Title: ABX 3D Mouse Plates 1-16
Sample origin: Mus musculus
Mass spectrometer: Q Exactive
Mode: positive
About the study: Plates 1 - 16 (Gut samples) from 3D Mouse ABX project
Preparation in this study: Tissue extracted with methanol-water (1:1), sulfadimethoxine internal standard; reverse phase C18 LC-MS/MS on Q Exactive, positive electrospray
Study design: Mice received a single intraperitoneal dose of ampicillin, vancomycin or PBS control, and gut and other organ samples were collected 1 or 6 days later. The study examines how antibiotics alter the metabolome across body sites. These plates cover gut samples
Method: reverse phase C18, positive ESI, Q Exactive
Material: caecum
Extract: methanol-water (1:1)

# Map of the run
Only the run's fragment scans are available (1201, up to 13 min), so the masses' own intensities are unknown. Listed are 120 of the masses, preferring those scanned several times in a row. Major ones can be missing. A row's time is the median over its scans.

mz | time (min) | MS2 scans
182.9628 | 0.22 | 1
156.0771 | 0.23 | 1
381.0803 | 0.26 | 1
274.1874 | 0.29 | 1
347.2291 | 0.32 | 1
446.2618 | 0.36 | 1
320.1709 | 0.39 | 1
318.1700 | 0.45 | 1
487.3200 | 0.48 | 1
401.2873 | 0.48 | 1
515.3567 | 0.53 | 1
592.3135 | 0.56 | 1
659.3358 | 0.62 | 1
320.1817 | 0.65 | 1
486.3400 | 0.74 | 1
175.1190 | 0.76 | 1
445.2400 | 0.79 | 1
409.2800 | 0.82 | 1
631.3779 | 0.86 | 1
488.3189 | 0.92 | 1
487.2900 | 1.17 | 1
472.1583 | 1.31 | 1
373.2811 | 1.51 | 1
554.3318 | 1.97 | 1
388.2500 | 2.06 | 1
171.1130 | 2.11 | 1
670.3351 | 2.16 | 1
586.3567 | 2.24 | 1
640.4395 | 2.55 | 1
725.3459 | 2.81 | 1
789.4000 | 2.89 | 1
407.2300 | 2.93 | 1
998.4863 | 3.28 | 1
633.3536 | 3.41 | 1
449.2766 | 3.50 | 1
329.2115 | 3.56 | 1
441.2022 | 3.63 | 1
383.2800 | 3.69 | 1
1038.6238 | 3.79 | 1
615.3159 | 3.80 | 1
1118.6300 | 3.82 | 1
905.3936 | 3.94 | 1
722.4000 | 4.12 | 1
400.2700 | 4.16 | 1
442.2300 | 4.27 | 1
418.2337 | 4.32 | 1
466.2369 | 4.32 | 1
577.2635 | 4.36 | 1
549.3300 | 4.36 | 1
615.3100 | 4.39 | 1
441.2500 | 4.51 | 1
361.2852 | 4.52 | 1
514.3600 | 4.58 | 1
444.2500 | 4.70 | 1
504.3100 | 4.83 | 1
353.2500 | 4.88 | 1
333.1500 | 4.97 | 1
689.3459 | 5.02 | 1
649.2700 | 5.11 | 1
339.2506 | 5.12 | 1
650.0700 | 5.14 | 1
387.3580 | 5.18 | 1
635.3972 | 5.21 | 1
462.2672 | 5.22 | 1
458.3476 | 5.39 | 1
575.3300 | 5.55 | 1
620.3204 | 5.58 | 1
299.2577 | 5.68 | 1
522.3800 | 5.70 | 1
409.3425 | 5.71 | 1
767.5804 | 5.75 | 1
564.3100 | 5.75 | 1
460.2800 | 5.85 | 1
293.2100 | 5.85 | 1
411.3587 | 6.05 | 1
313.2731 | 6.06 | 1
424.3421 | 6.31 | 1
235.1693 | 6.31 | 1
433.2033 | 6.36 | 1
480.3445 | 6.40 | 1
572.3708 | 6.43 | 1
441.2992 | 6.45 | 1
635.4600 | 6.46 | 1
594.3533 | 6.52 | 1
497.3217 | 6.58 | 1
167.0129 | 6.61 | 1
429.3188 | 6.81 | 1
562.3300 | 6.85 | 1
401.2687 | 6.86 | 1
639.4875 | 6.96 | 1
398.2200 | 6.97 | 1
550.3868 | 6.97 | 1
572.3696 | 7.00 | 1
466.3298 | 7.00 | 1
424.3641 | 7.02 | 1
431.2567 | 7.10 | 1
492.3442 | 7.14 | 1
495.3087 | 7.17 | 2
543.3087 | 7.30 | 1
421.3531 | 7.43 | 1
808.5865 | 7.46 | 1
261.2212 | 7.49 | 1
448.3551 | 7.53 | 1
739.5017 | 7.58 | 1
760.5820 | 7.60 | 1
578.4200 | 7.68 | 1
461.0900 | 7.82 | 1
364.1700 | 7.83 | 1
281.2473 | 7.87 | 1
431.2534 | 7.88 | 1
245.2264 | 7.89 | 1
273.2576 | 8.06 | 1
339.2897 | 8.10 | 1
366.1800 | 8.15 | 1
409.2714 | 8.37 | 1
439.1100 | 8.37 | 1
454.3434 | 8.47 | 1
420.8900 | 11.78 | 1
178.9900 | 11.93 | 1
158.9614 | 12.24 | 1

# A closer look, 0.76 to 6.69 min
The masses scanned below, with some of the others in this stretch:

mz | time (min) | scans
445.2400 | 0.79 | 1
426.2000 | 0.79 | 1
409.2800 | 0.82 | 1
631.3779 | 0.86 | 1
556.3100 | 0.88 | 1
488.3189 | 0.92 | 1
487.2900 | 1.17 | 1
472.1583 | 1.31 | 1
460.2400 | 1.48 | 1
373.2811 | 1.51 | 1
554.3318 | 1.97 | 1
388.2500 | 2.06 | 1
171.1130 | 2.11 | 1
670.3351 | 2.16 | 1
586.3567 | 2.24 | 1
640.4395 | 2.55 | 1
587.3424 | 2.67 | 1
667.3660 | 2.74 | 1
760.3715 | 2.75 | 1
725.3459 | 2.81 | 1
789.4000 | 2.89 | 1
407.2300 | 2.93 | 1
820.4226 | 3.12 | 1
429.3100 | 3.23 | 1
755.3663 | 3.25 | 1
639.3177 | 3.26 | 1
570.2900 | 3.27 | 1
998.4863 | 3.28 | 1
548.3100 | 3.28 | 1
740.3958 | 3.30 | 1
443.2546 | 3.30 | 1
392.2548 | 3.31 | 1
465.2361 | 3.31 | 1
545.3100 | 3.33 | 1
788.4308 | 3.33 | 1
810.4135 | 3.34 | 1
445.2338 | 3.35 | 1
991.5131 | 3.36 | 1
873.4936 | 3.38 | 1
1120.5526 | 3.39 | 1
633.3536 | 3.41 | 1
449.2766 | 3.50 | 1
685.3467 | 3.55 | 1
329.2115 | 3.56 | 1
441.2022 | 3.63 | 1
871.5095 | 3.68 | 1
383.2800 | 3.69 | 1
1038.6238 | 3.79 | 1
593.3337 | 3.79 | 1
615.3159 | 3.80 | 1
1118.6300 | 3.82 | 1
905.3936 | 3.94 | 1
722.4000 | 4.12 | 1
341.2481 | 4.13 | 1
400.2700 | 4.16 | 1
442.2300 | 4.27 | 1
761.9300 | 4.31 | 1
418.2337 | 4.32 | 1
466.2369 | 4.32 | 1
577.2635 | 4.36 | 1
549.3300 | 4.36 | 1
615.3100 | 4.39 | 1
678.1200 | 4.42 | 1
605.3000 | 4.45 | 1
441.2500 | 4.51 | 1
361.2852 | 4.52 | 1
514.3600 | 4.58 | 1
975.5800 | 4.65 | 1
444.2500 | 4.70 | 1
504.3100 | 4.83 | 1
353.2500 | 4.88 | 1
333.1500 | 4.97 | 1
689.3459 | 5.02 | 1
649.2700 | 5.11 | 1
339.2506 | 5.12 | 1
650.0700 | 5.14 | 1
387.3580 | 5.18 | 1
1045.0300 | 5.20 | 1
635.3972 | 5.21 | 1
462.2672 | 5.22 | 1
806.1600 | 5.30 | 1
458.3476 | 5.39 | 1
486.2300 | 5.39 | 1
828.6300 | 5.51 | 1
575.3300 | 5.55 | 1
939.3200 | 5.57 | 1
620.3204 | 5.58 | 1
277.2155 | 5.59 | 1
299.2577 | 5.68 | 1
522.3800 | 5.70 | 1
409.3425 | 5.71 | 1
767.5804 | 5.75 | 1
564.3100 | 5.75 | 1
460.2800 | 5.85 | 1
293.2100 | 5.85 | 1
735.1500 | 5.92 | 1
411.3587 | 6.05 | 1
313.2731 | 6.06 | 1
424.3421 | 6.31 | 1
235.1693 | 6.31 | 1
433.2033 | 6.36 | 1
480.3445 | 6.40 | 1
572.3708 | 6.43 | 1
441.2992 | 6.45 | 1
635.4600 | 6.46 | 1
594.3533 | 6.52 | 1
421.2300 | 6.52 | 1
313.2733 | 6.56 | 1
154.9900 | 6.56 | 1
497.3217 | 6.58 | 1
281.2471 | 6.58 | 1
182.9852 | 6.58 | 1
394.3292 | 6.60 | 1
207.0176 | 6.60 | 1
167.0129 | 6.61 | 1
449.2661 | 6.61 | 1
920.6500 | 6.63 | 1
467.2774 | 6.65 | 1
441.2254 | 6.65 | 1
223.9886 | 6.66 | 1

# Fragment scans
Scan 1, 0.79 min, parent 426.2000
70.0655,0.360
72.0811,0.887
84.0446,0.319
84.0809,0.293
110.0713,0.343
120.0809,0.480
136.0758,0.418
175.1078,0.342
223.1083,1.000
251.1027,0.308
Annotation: Small ions: 136.0758 C8H10NO+, 120.0809 C8H10N+, 110.0713 C5H8N3+, 72.0811 C4H10N+, 70.0655 C4H8N+. Often a marker: 136.0758 (tyrosine immonium), 120.0809 (phenylalanine immonium), 110.0713 (histidine immonium); isomers are possible.

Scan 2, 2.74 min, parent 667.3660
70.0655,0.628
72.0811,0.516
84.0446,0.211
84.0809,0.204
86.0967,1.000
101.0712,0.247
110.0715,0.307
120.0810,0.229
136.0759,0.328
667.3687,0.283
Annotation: Best ion formula, uncertain: C29H52N6NaO10+. This ion alone may not settle the call.

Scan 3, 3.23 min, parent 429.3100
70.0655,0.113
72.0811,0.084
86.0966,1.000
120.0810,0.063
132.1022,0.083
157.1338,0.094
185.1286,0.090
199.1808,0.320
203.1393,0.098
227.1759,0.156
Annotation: Formula candidates: C26H41N2O3+, score 0.24. Small ions: 157.1338 C8H17N2O+, 132.1022 C6H14NO2+, 86.0966 C5H12N+, 72.0811 C4H10N+, 70.0655 C4H8N+. Often a marker: 86.0966 (leucine or isoleucine immonium); isomers are possible.

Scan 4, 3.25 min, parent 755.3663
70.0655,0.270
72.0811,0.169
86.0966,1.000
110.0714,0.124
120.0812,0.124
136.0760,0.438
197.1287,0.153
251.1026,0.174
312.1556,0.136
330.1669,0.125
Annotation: Assigned product ions: 136.0760 C8H10NO+, 86.0966 C5H12N+, 70.0655 C4H8N+. Likely formula C34H54N6O11S ([M+H]+, ion C34H55N6O11S+).

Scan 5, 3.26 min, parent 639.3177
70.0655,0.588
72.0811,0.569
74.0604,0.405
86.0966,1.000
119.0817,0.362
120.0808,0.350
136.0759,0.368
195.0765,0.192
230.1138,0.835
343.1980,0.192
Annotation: Best ion formula, uncertain: C29H47N6O8S+. A better scan would help confirm this.

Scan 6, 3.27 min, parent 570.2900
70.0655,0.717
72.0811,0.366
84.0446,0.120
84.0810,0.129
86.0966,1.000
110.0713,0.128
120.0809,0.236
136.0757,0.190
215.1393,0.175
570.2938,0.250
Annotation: Small ions: 136.0757 C8H10NO+, 120.0809 C8H10N+, 86.0966 C5H12N+, 72.0811 C4H10N+, 70.0655 C4H8N+. Often a marker: 136.0757 (tyrosine immonium), 120.0809 (phenylalanine immonium), 86.0966 (leucine or isoleucine immonium); isomers are possible.

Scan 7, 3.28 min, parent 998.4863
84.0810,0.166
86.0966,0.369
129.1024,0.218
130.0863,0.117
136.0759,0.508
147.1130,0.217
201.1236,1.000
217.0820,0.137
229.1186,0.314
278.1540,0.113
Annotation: Best ion formula, uncertain: C44H72N9O15S+. Likely class: Polypeptides.

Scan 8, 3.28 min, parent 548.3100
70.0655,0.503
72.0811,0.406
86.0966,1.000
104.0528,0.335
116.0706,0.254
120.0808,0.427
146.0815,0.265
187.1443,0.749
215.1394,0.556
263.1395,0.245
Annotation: Best ion formula, uncertain: C27H42N5O7+. This ion alone may not settle the call.

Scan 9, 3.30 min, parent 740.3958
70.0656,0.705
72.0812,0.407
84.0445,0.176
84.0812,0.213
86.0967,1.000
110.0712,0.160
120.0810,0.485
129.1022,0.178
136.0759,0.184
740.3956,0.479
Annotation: Best ion formula, uncertain: C35H55N7NaO9+. This ion alone may not settle the call.

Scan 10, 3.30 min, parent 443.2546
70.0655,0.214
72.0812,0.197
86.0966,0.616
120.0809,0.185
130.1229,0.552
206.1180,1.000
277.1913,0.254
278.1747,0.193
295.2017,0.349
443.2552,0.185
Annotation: Likely formula C25H34N2O5 ([M+H]+, ion C25H35N2O5+). A better scan would help confirm this.
Chance of each structure for C25H34N2O5 [M+H]+: 13% O=C(CCc1ccc(O)cc1)NCCCN(CCCCO)C(=O)CCc1ccc(O)cc1 (in silico); 87% not listed

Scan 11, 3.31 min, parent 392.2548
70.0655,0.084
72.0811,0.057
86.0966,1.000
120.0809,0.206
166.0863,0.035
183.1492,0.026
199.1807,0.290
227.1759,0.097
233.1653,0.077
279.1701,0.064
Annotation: Likely formula C21H33N3O4 ([M+H]+, ion C21H34N3O4+). Likely class: Polypeptides.
Chance of each structure for C21H33N3O4 [M+H]+: 14% Leu-Leu-Phe, CC(C)CC(N)C(=O)NC(CC(C)C)C(=O)NC(Cc1ccccc1)C(=O)O; 5% Ile-Leu-Phe, CCC(C)C(N)C(=O)NC(CC(C)C)C(=O)NC(Cc1ccccc1)C(=O)O; 4% Ile-Ile-Phe, CCC(C)C(N)C(=O)NC(C(=O)NC(Cc1ccccc1)C(=O)O)C(C)CC; 3% Leu-Ile-Phe, CCC(C)C(NC(=O)C(N)CC(C)C)C(=O)NC(Cc1ccccc1)C(=O)O; 74% not listed

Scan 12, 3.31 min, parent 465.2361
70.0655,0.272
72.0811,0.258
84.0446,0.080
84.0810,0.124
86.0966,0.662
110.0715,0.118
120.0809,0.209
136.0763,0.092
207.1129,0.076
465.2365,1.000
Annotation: Appears at about the same time as scan 10, and together they fit one molecule, C25H34N2O5, as [M+H]+ there and [M+Na]+ here. Without that clue: Best ion formula, uncertain: C22H33N4O7+. This ion alone may not settle the call.

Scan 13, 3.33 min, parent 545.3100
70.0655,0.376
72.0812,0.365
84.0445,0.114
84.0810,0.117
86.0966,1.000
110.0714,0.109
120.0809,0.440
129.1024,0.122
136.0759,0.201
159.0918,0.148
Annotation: Small ions: 136.0759 C8H10NO+, 120.0809 C8H10N+, 86.0966 C5H12N+, 72.0812 C4H10N+, 70.0655 C4H8N+. Often a marker: 136.0759 (tyrosine immonium), 120.0809 (phenylalanine immonium), 86.0966 (leucine or isoleucine immonium); isomers are possible.

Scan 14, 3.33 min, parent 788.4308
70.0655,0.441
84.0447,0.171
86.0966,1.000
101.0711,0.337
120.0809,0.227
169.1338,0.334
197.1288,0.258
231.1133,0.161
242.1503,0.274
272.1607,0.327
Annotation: Fragment formulas: 169.1338 C9H17N2O+, 101.0711 C4H9N2O+, 86.0966 C5H12N+, 70.0655 C4H8N+. Likely formula C37H57N9O10 ([M+H]+, ion C37H58N9O10+). Likely class: Polypeptides.

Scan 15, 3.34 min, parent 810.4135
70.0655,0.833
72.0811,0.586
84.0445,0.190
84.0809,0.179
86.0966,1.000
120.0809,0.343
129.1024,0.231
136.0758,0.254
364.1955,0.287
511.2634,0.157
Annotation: Appears at about the same time as scan 14, and the two masses fit one molecule, C37H57N9O10, as [M+H]+ there and [M+Na]+ here. The ion is then C37H57N9NaO10+.

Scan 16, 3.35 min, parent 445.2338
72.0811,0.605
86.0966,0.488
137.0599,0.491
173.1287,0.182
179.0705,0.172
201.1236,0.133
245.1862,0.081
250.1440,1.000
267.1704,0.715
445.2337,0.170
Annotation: Tentatively JBIR-94, COc1cc(CCC(=O)NCCCCNC(=O)CCc2ccc(O)c(OC)c2)ccc1O (C24H32N2O6, [M+H]+). Likely class: Phenols.
Chance of each structure for C24H32N2O6 [M+H]+: 62% JBIR-94, COc1cc(CCC(=O)NCCCCNC(=O)CCc2ccc(O)c(OC)c2)ccc1O; 3% COc1ccc(CCC(=O)NCCCCNC(=O)CCc2ccc(OC)c(O)c2)cc1O (in silico); 35% not listed

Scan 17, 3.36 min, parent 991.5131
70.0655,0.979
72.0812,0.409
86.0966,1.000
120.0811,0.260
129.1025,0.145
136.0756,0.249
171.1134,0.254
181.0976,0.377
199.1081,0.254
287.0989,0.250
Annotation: Small ions: 171.1134 C8H15N2O2+, 120.0811 C8H10N+, 86.0966 C5H12N+, 72.0812 C4H10N+, 70.0655 C4H8N+. Often a marker: 120.0811 (phenylalanine immonium), 86.0966 (leucine or isoleucine immonium), 70.0655 (proline immonium); isomers are possible.

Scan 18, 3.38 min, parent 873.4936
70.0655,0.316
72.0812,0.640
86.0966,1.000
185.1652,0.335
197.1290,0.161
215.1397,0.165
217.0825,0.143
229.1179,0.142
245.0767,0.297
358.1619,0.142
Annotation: Fragment formulas: 185.1652 C10H21N2O+, 86.0966 C5H12N+, 72.0812 C4H10N+. Best ion formula, uncertain: C39H69N8O14+.

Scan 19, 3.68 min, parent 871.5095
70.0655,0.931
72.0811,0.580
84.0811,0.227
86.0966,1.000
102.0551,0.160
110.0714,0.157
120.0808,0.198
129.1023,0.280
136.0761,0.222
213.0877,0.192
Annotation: Small ions: 129.1023 C6H13N2O+, 86.0966 C5H12N+, 84.0811 C5H10N+, 72.0811 C4H10N+, 70.0655 C4H8N+. Often a marker: 86.0966 (leucine or isoleucine immonium), 84.0811 (lysine or pipecolate immonium), 70.0655 (proline immonium); isomers are possible.

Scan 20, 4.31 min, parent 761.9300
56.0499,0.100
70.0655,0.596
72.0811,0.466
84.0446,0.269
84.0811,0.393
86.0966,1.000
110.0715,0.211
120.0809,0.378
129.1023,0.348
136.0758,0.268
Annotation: Small ions: 120.0809 C8H10N+, 86.0966 C5H12N+, 84.0811 C5H10N+, 72.0811 C4H10N+, 70.0655 C4H8N+. Often a marker: 120.0809 (phenylalanine immonium), 86.0966 (leucine or isoleucine immonium), 84.0811 (lysine or pipecolate immonium); isomers are possible.

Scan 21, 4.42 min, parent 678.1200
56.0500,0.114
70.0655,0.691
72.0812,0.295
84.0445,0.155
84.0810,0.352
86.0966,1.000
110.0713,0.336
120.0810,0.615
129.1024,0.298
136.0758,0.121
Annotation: Small ions: 120.0810 C8H10N+, 110.0713 C5H8N3+, 86.0966 C5H12N+, 84.0810 C5H10N+, 70.0655 C4H8N+. Often a marker: 120.0810 (phenylalanine immonium), 110.0713 (histidine immonium), 86.0966 (leucine or isoleucine immonium); isomers are possible.

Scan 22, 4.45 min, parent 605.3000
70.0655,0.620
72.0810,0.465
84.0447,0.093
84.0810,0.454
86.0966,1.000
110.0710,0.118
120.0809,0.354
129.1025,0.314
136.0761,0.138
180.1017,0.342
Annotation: Formula candidates: C30H45N4O7S+, score 0.09. Small ions: 120.0809 C8H10N+, 86.0966 C5H12N+, 84.0810 C5H10N+, 72.0810 C4H10N+, 70.0655 C4H8N+. Often a marker: 120.0809 (phenylalanine immonium), 86.0966 (leucine or isoleucine immonium), 84.0810 (lysine or pipecolate immonium); isomers are possible.

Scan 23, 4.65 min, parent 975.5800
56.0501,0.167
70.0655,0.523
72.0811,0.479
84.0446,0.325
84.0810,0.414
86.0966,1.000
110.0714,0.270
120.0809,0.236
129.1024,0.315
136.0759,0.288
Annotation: Small ions: 86.0966 C5H12N+, 84.0810 C5H10N+, 84.0446 C4H6NO+, 72.0811 C4H10N+, 70.0655 C4H8N+. Often a marker: 86.0966 (leucine or isoleucine immonium), 84.0810 (lysine or pipecolate immonium), 84.0446 (glutamate or glutamine fragment); isomers are possible.

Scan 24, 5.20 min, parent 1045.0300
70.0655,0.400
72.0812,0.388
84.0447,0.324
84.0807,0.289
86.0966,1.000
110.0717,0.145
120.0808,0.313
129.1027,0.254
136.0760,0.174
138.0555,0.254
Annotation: Small ions: 120.0808 C8H10N+, 86.0966 C5H12N+, 84.0447 C4H6NO+, 72.0812 C4H10N+, 70.0655 C4H8N+. Often a marker: 120.0808 (phenylalanine immonium), 86.0966 (leucine or isoleucine immonium), 84.0447 (glutamate or glutamine fragment); isomers are possible.

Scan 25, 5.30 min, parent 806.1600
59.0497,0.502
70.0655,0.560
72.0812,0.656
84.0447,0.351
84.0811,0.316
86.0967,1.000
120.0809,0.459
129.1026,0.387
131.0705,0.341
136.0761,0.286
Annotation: Small ions: 120.0809 C8H10N+, 86.0967 C5H12N+, 72.0812 C4H10N+, 70.0655 C4H8N+, 59.0497 C3H7O+. Often a marker: 120.0809 (phenylalanine immonium), 86.0967 (leucine or isoleucine immonium), 70.0655 (proline immonium); isomers are possible.

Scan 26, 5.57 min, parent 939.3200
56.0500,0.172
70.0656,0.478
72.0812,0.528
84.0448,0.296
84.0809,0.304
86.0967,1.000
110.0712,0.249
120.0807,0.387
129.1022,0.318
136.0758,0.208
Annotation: Small ions: 129.1022 C6H13N2O+, 120.0807 C8H10N+, 86.0967 C5H12N+, 72.0812 C4H10N+, 70.0656 C4H8N+. Often a marker: 120.0807 (phenylalanine immonium), 86.0967 (leucine or isoleucine immonium), 70.0656 (proline immonium); isomers are possible.

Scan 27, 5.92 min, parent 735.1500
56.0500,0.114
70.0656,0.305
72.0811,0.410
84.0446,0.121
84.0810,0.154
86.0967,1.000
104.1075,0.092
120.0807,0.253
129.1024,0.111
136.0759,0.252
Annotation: Best ion formula, uncertain: C28H31N8O12S2+.
Chance of each structure for C28H30N8O12S2 [M+H]+: 29% CC1CN(c2nc(Nc3cc(S(=O)(=O)O)cc4cc(S(O)(O)O)c(N=Nc5cc(C(=O)O)cc(C(=O)O)c5)c(O)c34)[nH]c(=O)n2)C(C)CN1C; 10% CC1CN(c2nc(Nc3cc(S(=O)(=O)O)cc4cc(S(=O)(=O)O)c(N=Nc5cc(COO)cc(C(=O)O)c5)c(O)c34)[nH]c(=O)n2)C(C)CN1C; 61% not listed

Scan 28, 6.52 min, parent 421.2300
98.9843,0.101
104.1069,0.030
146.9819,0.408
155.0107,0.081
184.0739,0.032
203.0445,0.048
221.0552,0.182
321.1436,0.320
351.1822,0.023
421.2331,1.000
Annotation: Small ions: 104.1069 C5H14NO+.

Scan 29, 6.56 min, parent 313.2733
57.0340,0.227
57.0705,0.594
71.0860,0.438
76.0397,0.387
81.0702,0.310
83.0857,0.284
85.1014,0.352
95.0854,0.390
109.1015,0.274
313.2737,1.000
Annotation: Fragment formulas: 95.0854 C7H11+, 85.1014 C6H13+, 71.0860 C5H11+, 57.0705 C4H9+. Probably MG 16:0, C19H38O4, as [M+H-H2O]+.

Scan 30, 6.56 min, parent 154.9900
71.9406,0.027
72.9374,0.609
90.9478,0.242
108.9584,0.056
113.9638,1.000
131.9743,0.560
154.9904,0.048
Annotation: Reads as inorganic or metal-containing ion.

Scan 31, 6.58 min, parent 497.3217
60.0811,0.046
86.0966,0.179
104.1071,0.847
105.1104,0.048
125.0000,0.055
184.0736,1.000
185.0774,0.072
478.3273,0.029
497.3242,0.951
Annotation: Small ions: 104.1071 C5H14NO+, 86.0966 C5H12N+. Often a marker: 104.1071 (choline); isomers are possible.

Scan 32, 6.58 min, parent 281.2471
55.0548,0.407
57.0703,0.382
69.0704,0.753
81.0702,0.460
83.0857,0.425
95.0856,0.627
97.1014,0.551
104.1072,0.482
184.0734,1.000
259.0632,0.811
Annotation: Small ions: 97.1014 C7H13+, 95.0856 C7H11+, 83.0857 C6H11+, 81.0702 C6H9+, 69.0704 C5H9+.

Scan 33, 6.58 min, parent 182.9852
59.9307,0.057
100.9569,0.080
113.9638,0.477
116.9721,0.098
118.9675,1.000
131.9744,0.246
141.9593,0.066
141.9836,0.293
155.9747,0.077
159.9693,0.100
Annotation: Reads as inorganic or metal-containing ion.

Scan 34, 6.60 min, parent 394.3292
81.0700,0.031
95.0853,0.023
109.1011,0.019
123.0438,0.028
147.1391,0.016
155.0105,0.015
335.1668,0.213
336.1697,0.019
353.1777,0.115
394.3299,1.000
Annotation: Small ions: 109.1011 C8H13+, 95.0853 C7H11+, 81.0700 C6H9+.

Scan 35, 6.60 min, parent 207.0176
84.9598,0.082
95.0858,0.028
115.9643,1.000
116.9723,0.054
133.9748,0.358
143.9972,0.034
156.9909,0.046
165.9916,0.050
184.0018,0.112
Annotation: Reads as inorganic or metal-containing ion.

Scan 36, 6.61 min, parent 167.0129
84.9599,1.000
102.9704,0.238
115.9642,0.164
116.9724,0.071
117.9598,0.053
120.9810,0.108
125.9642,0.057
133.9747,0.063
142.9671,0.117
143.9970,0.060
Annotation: Reads as inorganic or metal-containing ion.

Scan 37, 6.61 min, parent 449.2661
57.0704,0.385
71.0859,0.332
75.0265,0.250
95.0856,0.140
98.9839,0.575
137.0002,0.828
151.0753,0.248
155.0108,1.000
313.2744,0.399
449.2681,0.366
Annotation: Likely formula C22H41O7P ([M+H]+, ion C22H42O7P+). This ion alone may not settle the call.

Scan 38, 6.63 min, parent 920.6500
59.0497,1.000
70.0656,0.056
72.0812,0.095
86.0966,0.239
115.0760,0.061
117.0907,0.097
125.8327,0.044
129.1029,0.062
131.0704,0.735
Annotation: Best ion formula, uncertain: C44H96N3O12P2+. This ion alone may not settle the call.

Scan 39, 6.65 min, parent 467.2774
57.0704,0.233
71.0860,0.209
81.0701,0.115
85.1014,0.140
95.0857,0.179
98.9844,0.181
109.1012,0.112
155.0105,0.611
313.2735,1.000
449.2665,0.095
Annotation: Fragment formulas: 313.2735 C19H37O3+, 155.0105 C3H8O5P+, 71.0860 C5H11+, 57.0704 C4H9+. Best ion formula, uncertain: C22H44O8P+. Likely class: Glycerophospholipids.

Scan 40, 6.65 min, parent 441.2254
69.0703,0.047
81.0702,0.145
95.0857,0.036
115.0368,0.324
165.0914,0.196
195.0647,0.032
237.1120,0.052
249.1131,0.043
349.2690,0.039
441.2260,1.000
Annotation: [M+Na]+ of C24H34O6; a weak lead is COCC(Cc1ccc(OC)c(OC)c1)C(COC)Cc1ccc(OC)c(OC)c1 or something close to it.
Chance of each structure for C24H34O6 [M+Na]+: 46% COCC(Cc1ccc(OC)c(OC)c1)C(COC)Cc1ccc(OC)c(OC)c1; 54% not listed

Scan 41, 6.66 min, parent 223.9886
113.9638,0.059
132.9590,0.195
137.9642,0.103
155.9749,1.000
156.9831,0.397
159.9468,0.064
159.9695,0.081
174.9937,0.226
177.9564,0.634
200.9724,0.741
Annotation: Reads as inorganic or metal-containing ion.

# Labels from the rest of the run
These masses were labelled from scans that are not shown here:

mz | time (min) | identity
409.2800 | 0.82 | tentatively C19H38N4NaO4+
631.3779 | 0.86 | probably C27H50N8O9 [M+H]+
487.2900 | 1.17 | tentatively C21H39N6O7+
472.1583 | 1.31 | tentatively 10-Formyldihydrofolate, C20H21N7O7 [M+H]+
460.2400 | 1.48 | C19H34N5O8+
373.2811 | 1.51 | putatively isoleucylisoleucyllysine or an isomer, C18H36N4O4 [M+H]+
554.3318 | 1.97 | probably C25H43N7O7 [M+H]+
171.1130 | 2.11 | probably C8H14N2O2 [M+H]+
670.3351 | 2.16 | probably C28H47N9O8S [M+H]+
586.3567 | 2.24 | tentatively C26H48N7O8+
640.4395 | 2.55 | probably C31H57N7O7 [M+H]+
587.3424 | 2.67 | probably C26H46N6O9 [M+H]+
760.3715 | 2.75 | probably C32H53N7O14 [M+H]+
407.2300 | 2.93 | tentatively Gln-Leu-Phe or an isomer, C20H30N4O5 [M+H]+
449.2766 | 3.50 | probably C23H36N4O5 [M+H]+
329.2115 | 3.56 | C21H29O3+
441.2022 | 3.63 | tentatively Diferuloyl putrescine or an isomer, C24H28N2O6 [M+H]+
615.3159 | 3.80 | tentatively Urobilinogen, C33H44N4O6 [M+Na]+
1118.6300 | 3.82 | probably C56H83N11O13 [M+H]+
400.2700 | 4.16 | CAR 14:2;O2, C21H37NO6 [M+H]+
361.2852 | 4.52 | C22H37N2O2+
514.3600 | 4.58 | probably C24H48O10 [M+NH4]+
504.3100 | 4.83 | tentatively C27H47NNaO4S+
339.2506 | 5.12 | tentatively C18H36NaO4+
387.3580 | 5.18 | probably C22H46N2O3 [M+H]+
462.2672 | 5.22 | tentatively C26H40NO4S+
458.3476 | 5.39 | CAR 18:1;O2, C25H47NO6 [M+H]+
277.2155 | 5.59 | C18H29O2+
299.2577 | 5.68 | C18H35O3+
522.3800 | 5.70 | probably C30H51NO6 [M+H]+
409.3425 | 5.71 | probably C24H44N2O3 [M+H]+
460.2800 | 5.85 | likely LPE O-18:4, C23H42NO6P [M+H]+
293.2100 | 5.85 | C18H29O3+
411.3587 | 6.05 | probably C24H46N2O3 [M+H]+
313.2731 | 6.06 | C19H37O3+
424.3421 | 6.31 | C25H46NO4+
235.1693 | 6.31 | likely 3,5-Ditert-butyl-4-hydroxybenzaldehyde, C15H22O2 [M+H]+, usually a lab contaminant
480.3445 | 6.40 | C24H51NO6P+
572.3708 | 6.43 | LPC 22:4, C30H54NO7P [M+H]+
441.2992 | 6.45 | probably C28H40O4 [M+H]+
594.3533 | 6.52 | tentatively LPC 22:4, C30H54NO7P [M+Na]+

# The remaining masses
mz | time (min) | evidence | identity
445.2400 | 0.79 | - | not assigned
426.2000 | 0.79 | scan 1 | not assigned
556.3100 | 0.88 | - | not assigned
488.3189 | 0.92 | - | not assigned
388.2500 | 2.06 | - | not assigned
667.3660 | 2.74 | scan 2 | tentatively C29H52N6NaO10+
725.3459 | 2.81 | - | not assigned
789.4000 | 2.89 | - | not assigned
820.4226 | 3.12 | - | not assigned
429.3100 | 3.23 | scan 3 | not assigned
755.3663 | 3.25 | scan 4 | probably C34H54N6O11S [M+H]+
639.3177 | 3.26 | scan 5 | tentatively C29H47N6O8S+
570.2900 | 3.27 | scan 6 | not assigned
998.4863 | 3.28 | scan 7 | tentatively C44H72N9O15S+
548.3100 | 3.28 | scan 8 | tentatively C27H42N5O7+
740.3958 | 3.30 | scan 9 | tentatively C35H55N7NaO9+
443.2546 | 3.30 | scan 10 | probably C25H34N2O5 [M+H]+
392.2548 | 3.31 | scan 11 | probably C21H33N3O4 [M+H]+
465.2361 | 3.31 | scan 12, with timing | tentatively C22H33N4O7+, though it may just be [M+Na]+ of the molecule that gives 443.2546 (C25H34N2O5)
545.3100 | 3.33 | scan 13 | not assigned
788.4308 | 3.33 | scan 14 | probably C37H57N9O10 [M+H]+
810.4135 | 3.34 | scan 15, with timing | probably [M+Na]+ of the molecule that gives 788.4308 (C37H57N9O10)
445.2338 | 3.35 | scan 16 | tentatively JBIR-94, C24H32N2O6 [M+H]+
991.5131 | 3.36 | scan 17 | not assigned
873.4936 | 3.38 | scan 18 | tentatively C39H69N8O14+
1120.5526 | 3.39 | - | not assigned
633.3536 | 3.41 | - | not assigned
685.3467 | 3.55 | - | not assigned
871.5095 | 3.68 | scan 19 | not assigned
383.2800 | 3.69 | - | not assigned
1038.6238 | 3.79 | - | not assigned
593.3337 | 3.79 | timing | probably [M+H]+ of the molecule that gives 615.3159 (tentatively Urobilinogen)
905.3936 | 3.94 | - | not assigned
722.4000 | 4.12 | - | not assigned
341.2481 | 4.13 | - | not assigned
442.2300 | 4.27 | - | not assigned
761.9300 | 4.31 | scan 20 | not assigned
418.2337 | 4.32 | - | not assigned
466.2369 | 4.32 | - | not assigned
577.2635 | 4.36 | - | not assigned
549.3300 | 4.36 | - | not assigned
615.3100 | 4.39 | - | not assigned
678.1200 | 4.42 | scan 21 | not assigned
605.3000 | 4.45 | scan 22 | not assigned
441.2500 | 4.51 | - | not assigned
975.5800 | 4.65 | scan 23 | not assigned
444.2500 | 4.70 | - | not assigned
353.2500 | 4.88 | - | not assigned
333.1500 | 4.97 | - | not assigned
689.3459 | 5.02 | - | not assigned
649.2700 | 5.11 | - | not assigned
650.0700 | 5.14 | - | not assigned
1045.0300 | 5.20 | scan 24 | not assigned
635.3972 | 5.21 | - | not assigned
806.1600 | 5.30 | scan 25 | not assigned
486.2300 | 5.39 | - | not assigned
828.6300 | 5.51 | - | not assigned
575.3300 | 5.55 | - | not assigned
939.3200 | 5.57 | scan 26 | not assigned
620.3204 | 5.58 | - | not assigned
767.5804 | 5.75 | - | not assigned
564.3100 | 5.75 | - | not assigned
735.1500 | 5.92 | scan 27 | tentatively C28H31N8O12S2+
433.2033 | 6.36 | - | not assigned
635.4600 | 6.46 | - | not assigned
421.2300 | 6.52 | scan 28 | not assigned
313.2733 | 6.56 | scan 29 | likely MG 16:0, C19H38O4 [M+H-H2O]+
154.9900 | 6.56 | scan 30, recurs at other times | probably an inorganic or metal-containing ion (perhaps background, or a peak's tail)
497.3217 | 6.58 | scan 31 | not assigned
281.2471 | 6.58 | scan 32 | not assigned
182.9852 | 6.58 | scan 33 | probably an inorganic or metal-containing ion
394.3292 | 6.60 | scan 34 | not assigned
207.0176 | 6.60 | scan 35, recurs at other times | probably an inorganic or metal-containing ion (perhaps background, or a peak's tail)
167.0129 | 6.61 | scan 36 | probably an inorganic or metal-containing ion
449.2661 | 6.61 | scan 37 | probably C22H41O7P [M+H]+
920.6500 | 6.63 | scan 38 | tentatively C44H96N3O12P2+
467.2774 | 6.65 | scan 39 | tentatively C22H44O8P+
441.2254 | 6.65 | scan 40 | tentatively COCC(Cc1ccc(OC)c(OC)c1)C(COC)Cc1ccc(OC)c(OC)c1 or an isomer, C24H34O6 [M+Na]+
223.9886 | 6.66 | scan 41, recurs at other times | probably an inorganic or metal-containing ion (perhaps background, or a peak's tail)

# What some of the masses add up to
- At 3.33 min, 2 masses probably come from one molecule, C37H57N9O10: 788.4308 [M+H]+ and 810.4135 [M+Na]+.
- At 3.80 min, 2 masses probably come from one molecule, tentatively Urobilinogen (C33H44N4O6): 615.3159 [M+Na]+ and 593.3337 [M+H]+.